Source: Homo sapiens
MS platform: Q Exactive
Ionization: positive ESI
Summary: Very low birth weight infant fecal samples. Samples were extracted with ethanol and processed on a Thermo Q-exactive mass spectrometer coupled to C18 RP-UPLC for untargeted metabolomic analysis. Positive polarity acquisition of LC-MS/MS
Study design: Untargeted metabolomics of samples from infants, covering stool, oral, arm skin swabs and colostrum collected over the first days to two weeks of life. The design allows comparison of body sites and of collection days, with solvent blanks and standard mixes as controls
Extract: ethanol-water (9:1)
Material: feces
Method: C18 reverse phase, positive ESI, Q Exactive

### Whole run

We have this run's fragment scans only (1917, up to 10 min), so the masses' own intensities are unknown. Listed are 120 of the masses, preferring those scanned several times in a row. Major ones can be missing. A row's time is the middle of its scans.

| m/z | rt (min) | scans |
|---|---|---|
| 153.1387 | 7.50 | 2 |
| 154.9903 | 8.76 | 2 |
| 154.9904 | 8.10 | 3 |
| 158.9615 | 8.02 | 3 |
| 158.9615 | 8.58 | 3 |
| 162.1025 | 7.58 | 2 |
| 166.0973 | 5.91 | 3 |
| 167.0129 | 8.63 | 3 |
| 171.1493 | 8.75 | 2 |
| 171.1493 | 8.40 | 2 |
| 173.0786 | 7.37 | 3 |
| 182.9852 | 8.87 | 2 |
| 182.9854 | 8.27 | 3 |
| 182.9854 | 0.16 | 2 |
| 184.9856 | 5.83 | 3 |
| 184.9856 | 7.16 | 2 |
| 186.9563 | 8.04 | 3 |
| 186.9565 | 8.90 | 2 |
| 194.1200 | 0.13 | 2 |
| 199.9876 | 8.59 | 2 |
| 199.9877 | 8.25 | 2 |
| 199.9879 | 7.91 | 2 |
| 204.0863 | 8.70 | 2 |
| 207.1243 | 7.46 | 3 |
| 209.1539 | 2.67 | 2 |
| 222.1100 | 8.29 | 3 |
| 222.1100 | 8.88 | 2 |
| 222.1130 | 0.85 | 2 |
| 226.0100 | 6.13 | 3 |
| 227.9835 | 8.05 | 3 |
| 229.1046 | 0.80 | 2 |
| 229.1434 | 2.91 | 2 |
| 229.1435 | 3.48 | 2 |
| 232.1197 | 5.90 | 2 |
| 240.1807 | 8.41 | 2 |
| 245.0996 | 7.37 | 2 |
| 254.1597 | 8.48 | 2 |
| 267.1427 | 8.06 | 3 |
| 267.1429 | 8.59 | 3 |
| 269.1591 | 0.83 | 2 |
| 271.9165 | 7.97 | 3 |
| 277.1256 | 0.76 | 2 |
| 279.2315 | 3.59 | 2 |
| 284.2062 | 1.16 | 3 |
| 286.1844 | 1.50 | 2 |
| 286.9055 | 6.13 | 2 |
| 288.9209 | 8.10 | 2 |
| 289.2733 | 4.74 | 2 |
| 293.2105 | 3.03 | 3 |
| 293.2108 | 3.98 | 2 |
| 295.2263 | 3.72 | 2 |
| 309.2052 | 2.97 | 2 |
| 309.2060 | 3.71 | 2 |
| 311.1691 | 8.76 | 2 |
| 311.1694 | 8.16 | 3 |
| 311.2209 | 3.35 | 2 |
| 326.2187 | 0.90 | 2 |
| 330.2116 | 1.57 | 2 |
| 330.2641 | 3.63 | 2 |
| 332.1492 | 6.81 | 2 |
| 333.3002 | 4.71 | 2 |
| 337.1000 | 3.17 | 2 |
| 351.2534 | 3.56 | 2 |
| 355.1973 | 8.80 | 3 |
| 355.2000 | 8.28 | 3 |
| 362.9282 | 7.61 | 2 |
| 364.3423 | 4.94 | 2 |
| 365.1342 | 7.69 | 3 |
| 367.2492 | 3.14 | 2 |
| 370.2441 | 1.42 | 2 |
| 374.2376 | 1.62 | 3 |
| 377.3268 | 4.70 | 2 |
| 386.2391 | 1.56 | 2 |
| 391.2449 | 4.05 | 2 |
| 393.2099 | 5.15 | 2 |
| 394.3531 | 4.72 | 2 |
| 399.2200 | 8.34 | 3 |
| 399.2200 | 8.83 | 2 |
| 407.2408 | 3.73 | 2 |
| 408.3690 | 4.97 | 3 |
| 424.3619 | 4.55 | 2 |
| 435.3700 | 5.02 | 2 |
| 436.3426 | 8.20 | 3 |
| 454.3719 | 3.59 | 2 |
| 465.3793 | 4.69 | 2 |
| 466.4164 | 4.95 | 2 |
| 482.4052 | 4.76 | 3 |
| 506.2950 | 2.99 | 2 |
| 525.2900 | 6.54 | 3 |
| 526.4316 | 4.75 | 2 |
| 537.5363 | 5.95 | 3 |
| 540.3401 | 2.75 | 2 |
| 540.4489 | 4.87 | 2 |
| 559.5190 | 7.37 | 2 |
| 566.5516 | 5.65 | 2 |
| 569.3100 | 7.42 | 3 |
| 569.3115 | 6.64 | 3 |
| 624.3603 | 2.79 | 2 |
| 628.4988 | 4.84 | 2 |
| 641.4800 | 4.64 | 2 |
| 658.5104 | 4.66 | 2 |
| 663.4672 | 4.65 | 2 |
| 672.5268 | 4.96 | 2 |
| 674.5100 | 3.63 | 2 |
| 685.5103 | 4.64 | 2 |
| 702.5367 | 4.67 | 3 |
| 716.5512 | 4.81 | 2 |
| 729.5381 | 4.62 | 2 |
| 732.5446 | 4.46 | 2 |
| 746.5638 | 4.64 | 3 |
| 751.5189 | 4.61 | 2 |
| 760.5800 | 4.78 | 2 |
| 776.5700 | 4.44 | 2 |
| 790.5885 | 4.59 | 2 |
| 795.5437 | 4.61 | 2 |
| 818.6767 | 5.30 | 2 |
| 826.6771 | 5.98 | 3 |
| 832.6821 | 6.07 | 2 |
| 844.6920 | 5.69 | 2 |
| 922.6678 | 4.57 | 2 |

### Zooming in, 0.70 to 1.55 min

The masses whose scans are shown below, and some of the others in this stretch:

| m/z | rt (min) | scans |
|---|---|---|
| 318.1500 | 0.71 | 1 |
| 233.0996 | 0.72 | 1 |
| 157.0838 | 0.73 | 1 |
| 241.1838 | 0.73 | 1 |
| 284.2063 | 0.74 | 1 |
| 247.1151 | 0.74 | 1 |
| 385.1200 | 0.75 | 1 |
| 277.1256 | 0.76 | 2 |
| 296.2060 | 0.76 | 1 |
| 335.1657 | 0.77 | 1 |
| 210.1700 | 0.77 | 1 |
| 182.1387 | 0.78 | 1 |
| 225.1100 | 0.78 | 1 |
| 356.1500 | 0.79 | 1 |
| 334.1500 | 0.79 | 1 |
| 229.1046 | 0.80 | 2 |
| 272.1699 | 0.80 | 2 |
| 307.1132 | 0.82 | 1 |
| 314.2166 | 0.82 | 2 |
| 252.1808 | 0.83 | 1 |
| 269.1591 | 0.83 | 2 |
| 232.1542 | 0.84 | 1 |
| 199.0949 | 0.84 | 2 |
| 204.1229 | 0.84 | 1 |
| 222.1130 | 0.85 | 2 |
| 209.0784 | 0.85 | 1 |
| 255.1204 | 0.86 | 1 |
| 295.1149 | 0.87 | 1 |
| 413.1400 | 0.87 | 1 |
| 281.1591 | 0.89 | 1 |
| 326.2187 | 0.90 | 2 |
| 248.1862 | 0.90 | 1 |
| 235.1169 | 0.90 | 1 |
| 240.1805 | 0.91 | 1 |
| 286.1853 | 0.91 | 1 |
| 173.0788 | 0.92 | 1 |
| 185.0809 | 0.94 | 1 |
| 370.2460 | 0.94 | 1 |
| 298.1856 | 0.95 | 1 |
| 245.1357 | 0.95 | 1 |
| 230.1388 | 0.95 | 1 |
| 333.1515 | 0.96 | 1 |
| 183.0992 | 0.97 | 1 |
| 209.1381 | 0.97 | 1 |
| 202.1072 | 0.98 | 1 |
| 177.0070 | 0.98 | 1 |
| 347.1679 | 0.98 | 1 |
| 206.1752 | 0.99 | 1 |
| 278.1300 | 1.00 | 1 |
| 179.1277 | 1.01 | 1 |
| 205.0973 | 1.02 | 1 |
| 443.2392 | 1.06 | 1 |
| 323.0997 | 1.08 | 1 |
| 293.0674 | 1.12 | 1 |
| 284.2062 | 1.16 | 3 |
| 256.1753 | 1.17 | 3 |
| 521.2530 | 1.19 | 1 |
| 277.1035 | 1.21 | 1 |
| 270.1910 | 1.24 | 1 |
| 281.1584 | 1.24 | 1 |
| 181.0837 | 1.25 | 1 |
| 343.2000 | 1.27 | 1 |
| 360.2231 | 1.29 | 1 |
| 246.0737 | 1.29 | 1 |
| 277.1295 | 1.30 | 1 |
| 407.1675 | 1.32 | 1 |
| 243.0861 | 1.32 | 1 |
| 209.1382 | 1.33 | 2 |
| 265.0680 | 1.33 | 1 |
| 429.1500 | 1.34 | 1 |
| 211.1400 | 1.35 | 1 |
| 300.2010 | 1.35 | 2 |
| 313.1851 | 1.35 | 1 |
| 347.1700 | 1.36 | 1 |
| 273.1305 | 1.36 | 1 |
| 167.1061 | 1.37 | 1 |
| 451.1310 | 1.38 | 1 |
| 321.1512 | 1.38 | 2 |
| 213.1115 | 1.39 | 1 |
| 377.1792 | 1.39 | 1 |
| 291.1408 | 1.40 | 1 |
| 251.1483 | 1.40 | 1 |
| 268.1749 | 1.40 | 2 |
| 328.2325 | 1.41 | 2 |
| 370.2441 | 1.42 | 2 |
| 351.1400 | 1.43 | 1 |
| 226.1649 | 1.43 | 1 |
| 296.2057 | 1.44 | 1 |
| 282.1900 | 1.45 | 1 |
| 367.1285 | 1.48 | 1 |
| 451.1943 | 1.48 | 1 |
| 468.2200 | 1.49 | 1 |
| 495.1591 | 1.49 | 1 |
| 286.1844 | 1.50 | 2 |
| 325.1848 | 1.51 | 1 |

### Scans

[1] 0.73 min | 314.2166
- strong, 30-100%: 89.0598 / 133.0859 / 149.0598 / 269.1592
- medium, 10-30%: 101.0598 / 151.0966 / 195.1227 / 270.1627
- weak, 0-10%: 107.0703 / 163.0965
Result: Tentative composition C13H32NO7+. A better scan would help confirm this.
Peak formulas, by exact mass: 89.0598 C4H9O2+ | 101.0598 C5H9O2+ | 107.0703 C4H11O3+ | 149.0598 C9H9O2+ | 151.0966 C6H15O4+ | 163.0965 C7H15O4+ | 195.1227 C8H19O5+ | 269.1592 C11H25O7+ (loss of C2H7N)

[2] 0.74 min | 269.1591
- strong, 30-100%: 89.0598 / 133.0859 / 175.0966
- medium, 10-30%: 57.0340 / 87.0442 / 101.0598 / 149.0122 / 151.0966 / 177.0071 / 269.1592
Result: C11H25O7+; most likely C11H24O7 as [M+H]+. No structure assigned.
Ranked candidates for C11H24O7 [M+H]+: OCCOCCOCCOCCOCC(O)CO, p=10% | OCCOCCOCCOCC(O)COCCO (in silico), p=3% | something else, p=87%
Peak formulas, by exact mass: 57.0340 C3H5O+ | 87.0442 C4H7O2+ | 89.0598 C4H9O2+ | 101.0598 C5H9O2+ | 151.0966 C6H15O4+ | 175.0966 C8H15O4+ | 269.1592 C11H25O7+ (precursor)

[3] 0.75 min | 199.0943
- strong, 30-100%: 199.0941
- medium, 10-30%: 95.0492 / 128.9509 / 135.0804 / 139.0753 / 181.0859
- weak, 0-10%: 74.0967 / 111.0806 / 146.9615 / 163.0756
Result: Formula: undetermined. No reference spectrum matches.

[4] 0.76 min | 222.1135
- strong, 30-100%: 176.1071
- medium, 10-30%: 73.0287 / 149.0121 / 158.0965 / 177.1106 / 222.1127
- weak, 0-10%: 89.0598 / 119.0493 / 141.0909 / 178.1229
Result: C12H16NO3+; most likely C12H15NO3 as [M+H]+. No structure assigned.
Peak formulas, by exact mass: 73.0287 C3H5O2+ | 119.0493 C8H7O+ | 141.0909 C8H13O2+ (loss of C4H3NO) | 158.0965 C11H12N+ (loss of CH2O2 + H2O) | 176.1071 C11H14NO+ (loss of CH2O2) | 178.1229 C11H16NO+ (loss of CO2) | 222.1127 C12H16NO3+ (precursor)

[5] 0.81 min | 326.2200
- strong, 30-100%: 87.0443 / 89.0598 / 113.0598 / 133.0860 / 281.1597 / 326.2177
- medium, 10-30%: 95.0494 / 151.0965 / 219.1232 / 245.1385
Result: Fragments with one fitting formula: 89.0598 C4H9O2+, 87.0443 C4H7O2+. Formula: undetermined. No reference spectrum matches.

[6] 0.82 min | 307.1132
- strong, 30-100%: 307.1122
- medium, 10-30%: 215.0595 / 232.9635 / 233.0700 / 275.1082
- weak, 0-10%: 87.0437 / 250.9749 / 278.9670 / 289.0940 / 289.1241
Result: Comes out with scan 2, and the two masses fit one molecule, C11H24O7, as [M+H]+ there and [M+K]+ here. Going by this scan only: Fragments with one fitting formula: 87.0437 C4H7O2+. Formula: undetermined. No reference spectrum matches.

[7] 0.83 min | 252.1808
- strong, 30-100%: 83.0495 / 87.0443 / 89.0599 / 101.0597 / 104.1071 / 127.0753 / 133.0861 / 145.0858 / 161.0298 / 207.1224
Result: Tentative composition C11H26NO5+. A better scan would help confirm this.
Peak formulas, by exact mass: 83.0495 C5H7O+ | 87.0443 C4H7O2+ | 89.0599 C4H9O2+ | 101.0597 C5H9O2+ | 127.0753 C7H11O2+ | 207.1224 C9H19O5+ (loss of C2H7N)

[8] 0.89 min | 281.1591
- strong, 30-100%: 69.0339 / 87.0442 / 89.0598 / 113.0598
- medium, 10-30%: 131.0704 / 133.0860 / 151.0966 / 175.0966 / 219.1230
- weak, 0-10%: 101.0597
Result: C12H25O7+; most likely C12H24O7 as [M+H]+. No structure assigned.
Ranked candidates for C12H24O7 [M+H]+: 1,4,7,10,13-pentaoxacycloheptadecane-15,16-diol, OC1COCCOCCOCCOCCOCC1O, p=18% | OCCOC=COCCOCCOCCOCCO, p=16% | 1,4,7,10,13,16-hexaoxacyclooctadecan-2-ol, OC1COCCOCCOCCOCCOCCO1, p=11% | OCC1OCCOCCOCCOCCOC1CO, p=5% | something else, p=50%
Peak formulas, by exact mass: 69.0339 C4H5O+ | 87.0442 C4H7O2+ | 89.0598 C4H9O2+ | 101.0597 C5H9O2+ | 113.0598 C6H9O2+ | 131.0704 C6H11O3+ | 151.0966 C6H15O4+ | 175.0966 C8H15O4+ | 219.1230 C10H19O5+ (loss of C2H6O2)

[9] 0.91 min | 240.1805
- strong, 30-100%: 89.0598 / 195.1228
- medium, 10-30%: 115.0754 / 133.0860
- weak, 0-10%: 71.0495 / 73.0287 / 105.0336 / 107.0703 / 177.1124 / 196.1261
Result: Likely 3,6,9,12-Tetraoxatetradecan-1-ol, CCOCCOCCOCCOCCO (C10H22O5, [M+NH4]+).
Ranked candidates for C10H22O5 [M+NH4]+: 3,6,9,12-Tetraoxatetradecan-1-ol, CCOCCOCCOCCOCCO, p=72% | something else, p=28%
Peak formulas, by exact mass: 71.0495 C4H7O+ | 73.0287 C3H5O2+ | 89.0598 C4H9O2+ | 107.0703 C4H11O3+ (*OCCOCCO) | 115.0754 C6H11O2+ | 195.1228 C8H19O5+ (loss of C2H7N)

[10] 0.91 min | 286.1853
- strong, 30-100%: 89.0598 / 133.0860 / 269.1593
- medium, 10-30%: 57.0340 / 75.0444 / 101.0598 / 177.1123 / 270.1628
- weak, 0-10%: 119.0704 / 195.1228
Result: Appears at about the same time as scan 2, and together they fit one molecule, C11H24O7, as [M+H]+ there and [M+NH4]+ here. So this ion is probably C11H28NO7+.
Peak formulas, by exact mass: 57.0340 C3H5O+ | 75.0444 C3H7O2+ | 89.0598 C4H9O2+ | 101.0598 C5H9O2+ | 119.0704 C5H11O3+ | 195.1228 C8H19O5+ (loss of C3H9NO2) | 269.1593 C11H25O7+ (loss of NH3)

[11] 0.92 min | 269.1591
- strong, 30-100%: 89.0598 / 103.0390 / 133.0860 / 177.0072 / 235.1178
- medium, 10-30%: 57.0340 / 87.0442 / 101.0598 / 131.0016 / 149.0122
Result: C11H25O7+; most likely C11H24O7 as [M+H]+. No structure assigned.
Ranked candidates for C11H24O7 [M+H]+: OCCOCCOCCOCCOCC(O)CO, p=10% | OCCOCCOCCOCC(O)COCCO (in silico), p=3% | something else, p=87%
Peak formulas, by exact mass: 57.0340 C3H5O+ | 87.0442 C4H7O2+ | 89.0598 C4H9O2+ | 101.0598 C5H9O2+ | 103.0390 C4H7O3+ | 235.1178 C10H19O6+

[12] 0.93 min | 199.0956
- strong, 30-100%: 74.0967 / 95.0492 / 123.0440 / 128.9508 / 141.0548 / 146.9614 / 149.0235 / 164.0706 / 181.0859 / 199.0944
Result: Losses from the precursor: H2O to 181.0859. Formula: undetermined. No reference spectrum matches.

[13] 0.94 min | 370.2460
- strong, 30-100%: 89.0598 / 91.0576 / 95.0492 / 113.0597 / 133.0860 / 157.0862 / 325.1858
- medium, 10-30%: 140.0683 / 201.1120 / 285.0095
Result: Fragments with one fitting formula: 89.0598 C4H9O2+. Formula: undetermined. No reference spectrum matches.

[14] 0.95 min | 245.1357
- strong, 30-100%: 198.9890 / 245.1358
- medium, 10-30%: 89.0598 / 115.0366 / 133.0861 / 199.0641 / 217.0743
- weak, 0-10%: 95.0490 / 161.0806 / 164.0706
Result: Appears at about the same time as scan 9, and the two masses fit one molecule, C10H22O5, as [M+NH4]+ there and [M+Na]+ here. Without that clue: Fragments with one fitting formula: 89.0598 C4H9O2+. Formula: undetermined. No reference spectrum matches.

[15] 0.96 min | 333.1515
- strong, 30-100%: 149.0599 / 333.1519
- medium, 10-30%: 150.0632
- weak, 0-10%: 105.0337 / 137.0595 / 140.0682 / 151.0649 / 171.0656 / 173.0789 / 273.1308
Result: Tentative composition C18H22NO5+. What was isolated is the M+1 isotope of that ion.

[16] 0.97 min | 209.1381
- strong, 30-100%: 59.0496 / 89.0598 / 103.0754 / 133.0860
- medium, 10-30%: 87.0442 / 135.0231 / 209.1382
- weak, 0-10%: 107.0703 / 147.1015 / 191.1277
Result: C9H21O5+; most likely C9H20O5 as [M+H]+. No structure assigned.
Ranked candidates for C9H20O5 [M+H]+: 2-[2-[2-(2-hydroxyethoxy)ethoxy]ethoxy]propan-1-ol, CC(CO)OCCOCCOCCO (in silico), p=16% | COCCOCCOCCOCCO, p=6% | something else, p=78%
Peak formulas, by exact mass: 59.0496 C3H7O+ | 87.0442 C4H7O2+ | 89.0598 C4H9O2+ | 103.0754 C5H11O2+ | 107.0703 C4H11O3+ | 147.1015 C7H15O3+ (loss of C2H6O2) | 191.1277 C9H19O4+ (loss of H2O) | 209.1382 C9H21O5+ (precursor)

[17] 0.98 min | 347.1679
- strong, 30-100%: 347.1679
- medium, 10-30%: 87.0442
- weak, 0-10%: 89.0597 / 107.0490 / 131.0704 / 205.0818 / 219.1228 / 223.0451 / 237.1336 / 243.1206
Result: Fragments with one fitting formula: 89.0597 C4H9O2+, 87.0442 C4H7O2+. Formula candidates: C14H28NaO8+ 0.18. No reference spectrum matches.

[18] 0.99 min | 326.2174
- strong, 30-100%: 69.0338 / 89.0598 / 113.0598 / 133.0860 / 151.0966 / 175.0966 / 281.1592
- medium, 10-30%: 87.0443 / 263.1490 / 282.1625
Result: Tentative composition C14H32NO7+. Another ion of the same compound would help confirm this.
Peak formulas, by exact mass: 69.0338 C4H5O+ | 87.0443 C4H7O2+ | 89.0598 C4H9O2+ | 113.0598 C6H9O2+ | 151.0966 C6H15O4+ | 175.0966 C8H15O4+ | 263.1490 C12H23O6+ | 281.1592 C12H25O7+ (loss of C2H7N)

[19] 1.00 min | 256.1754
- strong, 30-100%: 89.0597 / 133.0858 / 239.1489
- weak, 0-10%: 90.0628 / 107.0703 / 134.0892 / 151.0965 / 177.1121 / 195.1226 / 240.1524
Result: pentaethylene glycol, OCCOCCOCCOCCOCCO; C10H22O6, [M+NH4]+. No standard was run. Class: Organooxygen compounds.
Ranked candidates for C10H22O6 [M+NH4]+: pentaethylene glycol, OCCOCCOCCOCCOCCO, p=91% | something else, p=9%
Peak formulas, by exact mass: 89.0597 C4H9O2+ (*CCOCCO) | 151.0965 C6H15O4+ (*OCCOCCOCCO) | 239.1489 C10H23O6+ (loss of NH3)

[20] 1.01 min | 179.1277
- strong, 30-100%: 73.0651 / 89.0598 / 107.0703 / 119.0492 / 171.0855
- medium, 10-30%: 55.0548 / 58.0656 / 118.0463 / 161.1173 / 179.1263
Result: C8H19O4+; most likely C8H18O4 as [M+H]+. No structure assigned.
Peak formulas, by exact mass: 55.0548 C4H7+ | 73.0651 C4H9O+ | 89.0598 C4H9O2+ (loss of C4H10O2) | 107.0703 C4H11O3+ (loss of C4H8O) | 161.1173 C8H17O3+ (loss of H2O) | 179.1263 C8H19O4+ (precursor)

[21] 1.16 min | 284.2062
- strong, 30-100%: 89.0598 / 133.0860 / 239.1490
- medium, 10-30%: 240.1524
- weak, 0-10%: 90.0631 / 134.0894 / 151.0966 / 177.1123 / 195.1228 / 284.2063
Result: [M+NH4]+ of C12H26O6; best candidate, uncertain: 3,6,9,12,15-Pentaoxaheptadecan-1-ol, CCOCCOCCOCCOCCOCCO.
Ranked candidates for C12H26O6 [M+NH4]+: 3,6,9,12,15-Pentaoxaheptadecan-1-ol, CCOCCOCCOCCOCCOCCO, p=55% | something else, p=45%
Peak formulas, by exact mass: 89.0598 C4H9O2+ | 151.0966 C6H15O4+ | 195.1228 C8H19O5+ (loss of C4H11NO) | 239.1490 C10H23O6+ (loss of C2H7N) | 284.2063 C12H30NO6+ (precursor)

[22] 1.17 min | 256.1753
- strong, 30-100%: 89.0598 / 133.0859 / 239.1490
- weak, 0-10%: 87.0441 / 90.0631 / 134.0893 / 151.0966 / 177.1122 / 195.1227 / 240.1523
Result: pentaethylene glycol, OCCOCCOCCOCCOCCO; C10H22O6, [M+NH4]+. No standard was run.
Ranked candidates for C10H22O6 [M+NH4]+: pentaethylene glycol, OCCOCCOCCOCCOCCO, p=91% | something else, p=9%
Peak formulas, by exact mass: 89.0598 C4H9O2+ (*CCOCCO) | 151.0966 C6H15O4+ (*OCCOCCOCCO) | 239.1490 C10H23O6+ (loss of NH3)

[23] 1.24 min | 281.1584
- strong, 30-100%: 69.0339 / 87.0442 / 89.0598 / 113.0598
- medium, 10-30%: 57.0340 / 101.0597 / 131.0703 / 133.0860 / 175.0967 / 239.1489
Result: C12H25O7+; most likely C12H24O7 as [M+H]+. No structure assigned. Class: Organooxygen compounds.
Ranked candidates for C12H24O7 [M+H]+: 1,4,7,10,13-pentaoxacycloheptadecane-15,16-diol, OC1COCCOCCOCCOCCOCC1O, p=18% | OCCOC=COCCOCCOCCOCCO, p=16% | 1,4,7,10,13,16-hexaoxacyclooctadecan-2-ol, OC1COCCOCCOCCOCCOCCO1, p=11% | OCC1OCCOCCOCCOCCOC1CO, p=5% | something else, p=50%
Peak formulas, by exact mass: 57.0340 C3H5O+ | 69.0339 C4H5O+ | 87.0442 C4H7O2+ | 89.0598 C4H9O2+ | 101.0597 C5H9O2+ | 113.0598 C6H9O2+ | 131.0703 C6H11O3+ | 175.0967 C8H15O4+ | 239.1489 C10H23O6+ (loss of C2H2O)

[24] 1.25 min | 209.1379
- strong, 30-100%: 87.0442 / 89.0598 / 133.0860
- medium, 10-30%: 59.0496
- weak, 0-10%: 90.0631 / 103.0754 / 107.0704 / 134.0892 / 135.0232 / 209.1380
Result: C9H21O5+; most likely C9H20O5 as [M+H]+. No structure assigned.
Ranked candidates for C9H20O5 [M+H]+: 2-[2-[2-(2-hydroxyethoxy)ethoxy]ethoxy]propan-1-ol, CC(CO)OCCOCCOCCO (in silico), p=16% | COCCOCCOCCOCCO, p=6% | something else, p=78%
Peak formulas, by exact mass: 59.0496 C3H7O+ | 87.0442 C4H7O2+ | 89.0598 C4H9O2+ | 103.0754 C5H11O2+ | 209.1380 C9H21O5+ (precursor)

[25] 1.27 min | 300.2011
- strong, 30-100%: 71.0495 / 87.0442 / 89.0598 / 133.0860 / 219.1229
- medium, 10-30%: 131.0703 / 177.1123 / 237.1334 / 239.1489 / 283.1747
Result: Likely Hexaethylene glycol, OCCOCCOCCOCCOCCOCCO (C12H26O7, [M+NH4]+).
Ranked candidates for C12H26O7 [M+NH4]+: Hexaethylene glycol, OCCOCCOCCOCCOCCOCCO, p=79% | something else, p=21%
Peak formulas, by exact mass: 71.0495 C4H7O+ | 87.0442 C4H7O2+ | 89.0598 C4H9O2+ (*CCOCCO) | 131.0703 C6H11O3+ | 219.1229 C10H19O5+ | 237.1334 C10H21O6+ (*OCCOCCOCCOCCOCCO) | 239.1489 C10H23O6+ (*OCCOCCOCCOCCOCCO) | 283.1747 C12H27O7+ (loss of NH3)

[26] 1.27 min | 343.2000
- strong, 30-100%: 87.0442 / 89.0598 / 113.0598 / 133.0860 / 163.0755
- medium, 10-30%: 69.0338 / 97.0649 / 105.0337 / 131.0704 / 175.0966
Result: Fragments with one fitting formula: 89.0598 C4H9O2+, 87.0442 C4H7O2+. Formula: undetermined. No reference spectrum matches.

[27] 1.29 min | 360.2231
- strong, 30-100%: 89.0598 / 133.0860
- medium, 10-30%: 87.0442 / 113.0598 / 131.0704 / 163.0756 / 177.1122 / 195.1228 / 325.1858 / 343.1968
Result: Losses from the precursor: NH3 to 343.1968, H2O + NH3 to 325.1858. Fragments with one fitting formula: 89.0598 C4H9O2+, 87.0442 C4H7O2+. Formula: undetermined. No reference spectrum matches.

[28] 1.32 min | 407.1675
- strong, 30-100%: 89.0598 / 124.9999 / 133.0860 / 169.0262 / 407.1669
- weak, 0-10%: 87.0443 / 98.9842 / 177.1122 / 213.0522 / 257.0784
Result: C14H32O11P+; most likely C14H31O11P as [M+H]+. No structure assigned.
Ranked candidates for C14H31O11P [M+H]+: O=P(O)(O)OCCOCCOCCOCCOCCOCCOCCO (in silico), p=20% | something else, p=80%
Peak formulas, by exact mass: 87.0443 C4H7O2+ | 89.0598 C4H9O2+ | 98.9842 H4O4P+ | 124.9999 C2H6O4P+ | 169.0262 C4H10O5P+ | 213.0522 C6H14O6P+ | 257.0784 C8H18O7P+ | 407.1669 C14H32O11P+ (precursor)

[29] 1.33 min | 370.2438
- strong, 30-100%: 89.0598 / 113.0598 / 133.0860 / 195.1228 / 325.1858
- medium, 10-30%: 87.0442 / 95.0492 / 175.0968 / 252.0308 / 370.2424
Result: Losses from the precursor: C2H7N to 325.1858. Fragments with one fitting formula: 89.0598 C4H9O2+, 87.0442 C4H7O2+. Formula candidates: C16H36NO8+ 0.39. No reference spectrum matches.

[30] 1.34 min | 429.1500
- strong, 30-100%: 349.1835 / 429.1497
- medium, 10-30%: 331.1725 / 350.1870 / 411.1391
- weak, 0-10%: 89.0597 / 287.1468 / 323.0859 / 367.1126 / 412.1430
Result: Appears at about the same time as scan 28, and together they fit one molecule, C14H31O11P, as [M+H]+ there and [M+Na]+ here. That would make the ion C14H31NaO11P+.
Ranked candidates for C14H31O11P [M+Na]+: O=P(O)(O)OCCOCCOCCOCCOCCOCCOCCO (in silico), p=23% | something else, p=77%
Peak formulas, by exact mass: 331.1725 C14H28NaO7+ (loss of H3PO4) | 349.1835 C14H30NaO8+ (loss of HPO3) | 411.1391 C14H29NaO10P+ (loss of H2O) | 429.1497 C14H31NaO11P+ (precursor)

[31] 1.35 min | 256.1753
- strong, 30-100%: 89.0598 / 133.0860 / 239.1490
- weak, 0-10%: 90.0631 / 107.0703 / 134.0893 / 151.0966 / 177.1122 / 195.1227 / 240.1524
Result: pentaethylene glycol, OCCOCCOCCOCCOCCO; C10H22O6, [M+NH4]+. No standard was run.
Ranked candidates for C10H22O6 [M+NH4]+: pentaethylene glycol, OCCOCCOCCOCCOCCO, p=91% | something else, p=9%
Peak formulas, by exact mass: 89.0598 C4H9O2+ (*CCOCCO) | 151.0966 C6H15O4+ (*OCCOCCOCCO) | 239.1490 C10H23O6+ (loss of NH3)

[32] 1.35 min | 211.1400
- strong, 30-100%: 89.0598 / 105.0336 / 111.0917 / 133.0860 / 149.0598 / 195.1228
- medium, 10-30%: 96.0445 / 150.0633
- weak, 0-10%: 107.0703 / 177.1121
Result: Fragments with one fitting formula: 89.0598 C4H9O2+. Formula: undetermined. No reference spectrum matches.

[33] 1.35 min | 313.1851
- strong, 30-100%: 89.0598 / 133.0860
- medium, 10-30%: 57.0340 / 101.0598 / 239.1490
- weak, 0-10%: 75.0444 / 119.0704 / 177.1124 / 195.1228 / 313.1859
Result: C13H29O8+; most likely C13H28O8 as [M+H]+. No structure assigned.
Ranked candidates for C13H28O8 [M+H]+: OCCOCCOCCOCC(O)COCCOCCO (in silico), p=13% | OCCOCCOCCOCC(CO)OCCOCCO, p=8% | OCCOCCOCC(COCCO)OCCOCCO, p=4% | pentaerythritol ethoxylate (3/4 EO/OH), OCCOCC(COCCO)(COCCO)COCCO, p=3% | something else, p=72%
Peak formulas, by exact mass: 57.0340 C3H5O+ | 75.0444 C3H7O2+ | 89.0598 C4H9O2+ | 101.0598 C5H9O2+ | 119.0704 C5H11O3+ | 195.1228 C8H19O5+ | 239.1490 C10H23O6+ (loss of C3H6O2) | 313.1859 C13H29O8+ (precursor)

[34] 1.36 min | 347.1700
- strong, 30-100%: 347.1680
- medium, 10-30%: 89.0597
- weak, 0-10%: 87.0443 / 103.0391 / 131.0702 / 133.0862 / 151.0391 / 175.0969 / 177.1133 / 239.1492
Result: Formula candidates: C16H27O8+ 0.61. Top candidate: [M+H]+ of C16H26O8. Assuming C16H27O8+: peaks explained: 239.1492 C10H23O6+, 175.0969 C8H15O4+, 151.0391 C8H7O3+, 131.0702 C6H11O3+, 103.0391 C4H7O3+, 89.0597 C4H9O2+, 87.0443 C4H7O2+. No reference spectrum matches.

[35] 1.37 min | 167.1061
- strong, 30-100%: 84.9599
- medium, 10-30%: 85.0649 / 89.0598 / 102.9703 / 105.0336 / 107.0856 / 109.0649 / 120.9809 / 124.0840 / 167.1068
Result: C10H15O2+; most likely C10H14O2 as [M+H]+. No structure assigned. Some main peaks are unassigned, so the spectrum may be mixed.

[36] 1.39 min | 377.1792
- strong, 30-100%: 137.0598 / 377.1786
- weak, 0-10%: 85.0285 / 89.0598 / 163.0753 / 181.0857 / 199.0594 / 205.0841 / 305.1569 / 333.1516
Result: Tentative composition C15H30NaO9+. Another ion of the same compound would help confirm this.
Peak formulas, by exact mass: 85.0285 C4H5O2+ | 89.0598 C4H9O2+ | 137.0598 C8H9O2+ | 163.0753 C10H11O2+ | 181.0857 C10H13O3+ | 199.0594 C9H11O5+ | 305.1569 C12H26NaO7+ (loss of C3H4O2) | 333.1516 C13H26NaO8+ (loss of C2H4O) | 377.1786 C15H30NaO9+ (precursor)

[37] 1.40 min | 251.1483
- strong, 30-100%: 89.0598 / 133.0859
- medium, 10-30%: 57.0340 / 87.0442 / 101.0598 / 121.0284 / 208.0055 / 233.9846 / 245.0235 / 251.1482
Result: C11H23O6+; most likely C11H22O6 as [M+H]+. No structure assigned. A better scan would help confirm this.
Peak formulas, by exact mass: 57.0340 C3H5O+ | 87.0442 C4H7O2+ | 89.0598 C4H9O2+ | 101.0598 C5H9O2+ | 121.0284 C7H5O2+ | 251.1482 C11H23O6+ (precursor)

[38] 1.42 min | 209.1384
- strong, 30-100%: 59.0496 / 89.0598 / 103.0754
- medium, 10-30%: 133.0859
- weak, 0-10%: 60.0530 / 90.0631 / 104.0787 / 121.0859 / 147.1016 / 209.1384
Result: Likely COCCOCCOCCOCCO (C9H20O5, [M+H]+).
Ranked candidates for C9H20O5 [M+H]+: COCCOCCOCCOCCO, p=82% | something else, p=18%
Peak formulas, by exact mass: 59.0496 C3H7O+ | 89.0598 C4H9O2+ | 103.0754 C5H11O2+ (*CCOCCOC) | 147.1016 C7H15O3+ (*CCOCCOCCOC) | 209.1384 C9H21O5+ (precursor)

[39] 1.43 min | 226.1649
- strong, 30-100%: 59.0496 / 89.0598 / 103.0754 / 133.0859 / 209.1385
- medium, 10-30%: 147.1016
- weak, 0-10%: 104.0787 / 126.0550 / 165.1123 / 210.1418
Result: Likely COCCOCCOCCOCCO (C9H20O5, [M+NH4]+). Class: Organooxygen compounds.
Ranked candidates for C9H20O5 [M+NH4]+: COCCOCCOCCOCCO, p=81% | something else, p=19%
Peak formulas, by exact mass: 59.0496 C3H7O+ | 89.0598 C4H9O2+ | 103.0754 C5H11O2+ (*CCOCCOC) | 147.1016 C7H15O3+ (*CCOCCOCCOC) | 165.1123 C7H17O4+ (loss of C2H7NO) | 209.1385 C9H21O5+ (loss of NH3)

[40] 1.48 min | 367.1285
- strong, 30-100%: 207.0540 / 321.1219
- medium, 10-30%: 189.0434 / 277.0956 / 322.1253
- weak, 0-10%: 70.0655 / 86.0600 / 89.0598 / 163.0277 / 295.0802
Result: C20H19N2O5+; most likely C20H18N2O5 as [M+H]+. No structure assigned.
Peak formulas, by exact mass: 70.0655 C4H8N+ | 86.0600 C4H8NO+ | 189.0434 C10H7NO3+• | 207.0540 C10H9NO4+• | 321.1219 C19H17N2O3+ (loss of CH2O2)

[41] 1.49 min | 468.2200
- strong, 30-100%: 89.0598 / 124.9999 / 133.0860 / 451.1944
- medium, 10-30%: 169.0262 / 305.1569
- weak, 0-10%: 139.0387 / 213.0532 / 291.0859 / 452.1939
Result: Losses from the precursor: NH3 to 451.1944. Fragments with one fitting formula: 89.0598 C4H9O2+. Formula candidates: C21H35NNaO9+ 0.30. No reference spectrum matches.

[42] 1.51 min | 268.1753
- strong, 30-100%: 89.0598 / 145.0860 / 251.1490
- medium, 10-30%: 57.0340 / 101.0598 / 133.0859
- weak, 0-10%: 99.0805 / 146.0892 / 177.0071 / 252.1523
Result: Comes out with scan 37, and together they fit one molecule, C11H22O6, as [M+H]+ there and [M+NH4]+ here. So this ion is probably C11H26NO6+.
Ranked candidates for C11H22O6 [M+NH4]+: 3-[2-[2-[2-(2-hydroxyethoxy)ethoxy]ethoxy]ethoxy]propanal, O=CCCOCCOCCOCCOCCO, p=18% | OCCOCCOCCOCC1COCCO1 (in silico), p=8% | 1,4,7,10,13-pentaoxacyclopentadec-2-ylmethanol, OCC1COCCOCCOCCOCCO1, p=4% | 1,4,7,10,13-pentaoxacyclohexadecan-15-ol, OC1COCCOCCOCCOCCOC1, p=4% | something else, p=66%
Peak formulas, by exact mass: 57.0340 C3H5O+ | 89.0598 C4H9O2+ | 99.0805 C6H11O+ | 101.0598 C5H9O2+ | 145.0860 C7H13O3+ | 251.1490 C11H23O6+ (loss of NH3)

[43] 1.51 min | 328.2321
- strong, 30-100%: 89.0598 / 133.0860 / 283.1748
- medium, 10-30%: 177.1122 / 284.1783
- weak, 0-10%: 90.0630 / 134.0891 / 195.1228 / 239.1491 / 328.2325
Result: [M+NH4]+ of C14H30O7; best candidate, uncertain: CCOCCOCCOCCOCCOCCOCCO.
Ranked candidates for C14H30O7 [M+NH4]+: CCOCCOCCOCCOCCOCCOCCO, p=63% | something else, p=37%
Peak formulas, by exact mass: 89.0598 C4H9O2+ | 195.1228 C8H19O5+ | 239.1491 C10H23O6+ (loss of C4H11NO) | 283.1748 C12H27O7+ (loss of C2H7N) | 328.2325 C14H34NO7+ (precursor)

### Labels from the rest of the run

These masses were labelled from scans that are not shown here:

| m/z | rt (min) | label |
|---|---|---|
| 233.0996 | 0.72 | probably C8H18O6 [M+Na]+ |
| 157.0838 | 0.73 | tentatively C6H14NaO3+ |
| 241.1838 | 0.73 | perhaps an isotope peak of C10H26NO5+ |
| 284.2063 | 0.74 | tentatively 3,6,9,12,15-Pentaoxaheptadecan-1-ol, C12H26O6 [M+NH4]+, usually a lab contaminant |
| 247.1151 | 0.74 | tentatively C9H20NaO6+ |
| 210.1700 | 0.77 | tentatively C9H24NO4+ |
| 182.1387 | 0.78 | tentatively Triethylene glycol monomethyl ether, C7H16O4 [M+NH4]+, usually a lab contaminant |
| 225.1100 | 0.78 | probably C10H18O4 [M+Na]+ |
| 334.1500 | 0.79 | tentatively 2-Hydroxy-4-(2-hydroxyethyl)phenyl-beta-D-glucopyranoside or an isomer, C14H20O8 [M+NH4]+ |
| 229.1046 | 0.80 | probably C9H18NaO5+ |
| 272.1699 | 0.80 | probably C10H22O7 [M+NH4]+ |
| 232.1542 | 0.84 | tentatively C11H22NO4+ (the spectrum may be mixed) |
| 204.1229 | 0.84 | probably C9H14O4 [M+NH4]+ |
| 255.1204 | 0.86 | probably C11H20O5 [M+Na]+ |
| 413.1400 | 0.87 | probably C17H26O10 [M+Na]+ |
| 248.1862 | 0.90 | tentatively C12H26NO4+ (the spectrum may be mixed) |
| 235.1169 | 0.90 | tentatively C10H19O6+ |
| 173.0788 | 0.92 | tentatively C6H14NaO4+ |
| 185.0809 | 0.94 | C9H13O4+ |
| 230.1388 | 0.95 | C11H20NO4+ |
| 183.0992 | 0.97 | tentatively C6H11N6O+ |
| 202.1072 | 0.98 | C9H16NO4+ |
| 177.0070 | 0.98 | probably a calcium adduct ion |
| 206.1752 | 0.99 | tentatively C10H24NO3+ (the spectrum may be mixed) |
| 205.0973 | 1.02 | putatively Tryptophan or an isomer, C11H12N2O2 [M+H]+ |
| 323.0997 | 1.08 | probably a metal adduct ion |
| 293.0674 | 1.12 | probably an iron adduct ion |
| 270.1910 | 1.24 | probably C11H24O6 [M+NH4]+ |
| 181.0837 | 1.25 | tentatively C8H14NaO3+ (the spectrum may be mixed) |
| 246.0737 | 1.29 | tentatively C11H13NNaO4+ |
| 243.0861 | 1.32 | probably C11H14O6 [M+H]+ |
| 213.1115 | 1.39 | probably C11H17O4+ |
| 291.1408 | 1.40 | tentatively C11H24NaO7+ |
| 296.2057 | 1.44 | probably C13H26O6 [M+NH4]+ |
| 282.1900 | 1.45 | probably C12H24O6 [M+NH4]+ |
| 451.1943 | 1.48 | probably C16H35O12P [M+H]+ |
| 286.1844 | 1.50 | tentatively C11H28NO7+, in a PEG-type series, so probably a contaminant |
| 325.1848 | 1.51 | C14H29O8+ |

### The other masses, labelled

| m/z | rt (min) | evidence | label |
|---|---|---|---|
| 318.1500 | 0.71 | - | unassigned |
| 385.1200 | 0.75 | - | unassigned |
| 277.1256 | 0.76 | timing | probably [M+Na]+ of the molecule that gives 272.1699 (C10H22O7) |
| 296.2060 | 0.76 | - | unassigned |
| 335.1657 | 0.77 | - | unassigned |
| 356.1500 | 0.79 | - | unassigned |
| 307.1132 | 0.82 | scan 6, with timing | probably [M+K]+ of the molecule that gives 269.1591 (C11H24O7) |
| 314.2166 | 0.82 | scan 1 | tentatively C13H32NO7+ |
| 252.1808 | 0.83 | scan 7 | tentatively C11H26NO5+ |
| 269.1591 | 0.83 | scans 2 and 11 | probably C11H24O7 [M+H]+ |
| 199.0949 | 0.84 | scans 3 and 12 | unassigned |
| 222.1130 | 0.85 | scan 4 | probably C12H15NO3 [M+H]+ |
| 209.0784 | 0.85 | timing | probably [M+Na]+ of the molecule that gives 204.1229 (C9H14O4) |
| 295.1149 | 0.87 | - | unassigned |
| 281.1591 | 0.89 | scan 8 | probably C12H24O7 [M+H]+ |
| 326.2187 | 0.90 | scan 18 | tentatively C14H32NO7+ |
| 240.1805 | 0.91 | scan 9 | likely 3,6,9,12-Tetraoxatetradecan-1-ol, C10H22O5 [M+NH4]+, usually a lab contaminant |
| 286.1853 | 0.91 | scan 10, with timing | probably [M+NH4]+ of the molecule that gives 269.1591 (C11H24O7) |
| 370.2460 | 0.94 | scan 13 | unassigned |
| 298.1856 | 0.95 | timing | probably [M+NH4]+ of the molecule that gives 281.1591 (C12H24O7) |
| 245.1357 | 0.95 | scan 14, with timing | probably [M+Na]+ of the molecule that gives 240.1805 (likely 3,6,9,12-Tetraoxatetradecan-1-ol), usually a lab contaminant |
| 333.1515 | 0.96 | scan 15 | perhaps an isotope peak of C18H22NO5+ |
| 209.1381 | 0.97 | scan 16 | probably C9H20O5 [M+H]+ |
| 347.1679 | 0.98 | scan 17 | unassigned |
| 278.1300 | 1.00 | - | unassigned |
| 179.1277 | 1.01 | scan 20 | probably C8H18O4 [M+H]+ |
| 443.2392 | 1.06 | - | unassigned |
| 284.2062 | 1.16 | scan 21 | tentatively 3,6,9,12,15-Pentaoxaheptadecan-1-ol, C12H26O6 [M+NH4]+, usually a lab contaminant |
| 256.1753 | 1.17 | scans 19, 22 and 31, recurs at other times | pentaethylene glycol, C10H22O6 [M+NH4]+, usually a lab contaminant (perhaps background, or a peak's tail) |
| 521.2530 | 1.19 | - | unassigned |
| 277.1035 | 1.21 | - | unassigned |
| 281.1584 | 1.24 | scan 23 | probably C12H24O7 [M+H]+ |
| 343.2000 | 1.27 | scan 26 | unassigned |
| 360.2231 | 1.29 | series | probably a PEG-type polymer or detergent, in a series with steps of C2H4O |
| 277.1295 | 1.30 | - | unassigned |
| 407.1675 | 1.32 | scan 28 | probably C14H31O11P [M+H]+ |
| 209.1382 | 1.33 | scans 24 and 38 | likely COCCOCCOCCOCCO, C9H20O5 [M+H]+, usually a lab contaminant |
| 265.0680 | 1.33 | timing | probably [M+Na]+ of the molecule that gives 243.0861 (C11H14O6) |
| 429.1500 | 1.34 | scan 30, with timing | probably [M+Na]+ of the molecule that gives 407.1675 (C14H31O11P) |
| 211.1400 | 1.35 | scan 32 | unassigned |
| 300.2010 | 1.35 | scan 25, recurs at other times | likely Hexaethylene glycol, C12H26O7 [M+NH4]+, usually a lab contaminant (perhaps background, or a peak's tail) |
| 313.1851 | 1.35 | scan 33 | probably C13H28O8 [M+H]+, in a PEG-type series, so probably a contaminant |
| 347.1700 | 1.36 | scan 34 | unassigned |
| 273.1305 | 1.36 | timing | probably [M+Na]+ of the molecule that gives 251.1483 (C11H22O6) |
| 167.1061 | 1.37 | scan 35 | probably C10H14O2 [M+H]+ (the spectrum may be mixed) |
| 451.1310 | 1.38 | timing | probably [M+2Na-H]+ of the molecule that gives 407.1675 (C14H31O11P) |
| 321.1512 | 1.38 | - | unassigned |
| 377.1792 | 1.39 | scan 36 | tentatively C15H30NaO9+ |
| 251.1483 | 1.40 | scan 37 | probably C11H22O6 [M+H]+ |
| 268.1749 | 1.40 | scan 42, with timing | probably [M+NH4]+ of the molecule that gives 251.1483 (C11H22O6) |
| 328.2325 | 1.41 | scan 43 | tentatively CCOCCOCCOCCOCCOCCOCCO, C14H30O7 [M+NH4]+, usually a lab contaminant |
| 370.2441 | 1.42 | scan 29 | unassigned |
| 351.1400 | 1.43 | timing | probably [M+K]+ of the molecule that gives 313.1851 (C13H28O8), in a PEG-type series, so probably a contaminant |
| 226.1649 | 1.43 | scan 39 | likely COCCOCCOCCOCCO, C9H20O5 [M+NH4]+, usually a lab contaminant |
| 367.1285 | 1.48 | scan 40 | probably C20H18N2O5 [M+H]+ |
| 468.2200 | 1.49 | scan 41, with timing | probably [M+NH4]+ of the molecule that gives 451.1943 (C16H35O12P) |
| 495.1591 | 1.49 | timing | probably [M+2Na-H]+ of the molecule that gives 451.1943 (C16H35O12P) |

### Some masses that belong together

- At 0.80 min, 2 masses probably come from one molecule, C10H22O7: 272.1699 [M+NH4]+ and 277.1256 [M+Na]+.
- At 0.83 min, 3 masses probably come from one molecule, C11H24O7: 269.1591 [M+H]+, 286.1853 [M+NH4]+ and 307.1132 [M+K]+.
- At 0.84 min, 2 masses probably come from one molecule, C9H14O4: 204.1229 [M+NH4]+ and 209.0784 [M+Na]+.
- At 0.89 min, 2 masses probably come from one molecule, C12H24O7: 281.1591 [M+H]+ and 298.1856 [M+NH4]+.
- At 0.91 min, 2 masses probably come from one molecule, likely 3,6,9,12-Tetraoxatetradecan-1-ol (C10H22O5), usually a lab contaminant: 240.1805 [M+NH4]+ and 245.1357 [M+Na]+.
- At 1.32 min, 3 masses probably come from one molecule, C14H31O11P: 407.1675 [M+H]+, 429.1500 [M+Na]+ and 451.1310 [M+2Na-H]+.
- At 1.32 min, 2 masses probably come from one molecule, C11H14O6: 243.0861 [M+H]+ and 265.0680 [M+Na]+.
- At 1.35 min, 2 masses probably come from one molecule, C13H28O8, in a PEG-type series, so probably a contaminant: 313.1851 [M+H]+ and 351.1400 [M+K]+.
- At 1.40 min, 3 masses probably come from one molecule, C11H22O6: 251.1483 [M+H]+, 273.1305 [M+Na]+ and 268.1749 [M+NH4]+.
- At 1.48 min, 3 masses probably come from one molecule, C16H35O12P: 451.1943 [M+H]+, 468.2200 [M+NH4]+ and 495.1591 [M+2Na-H]+.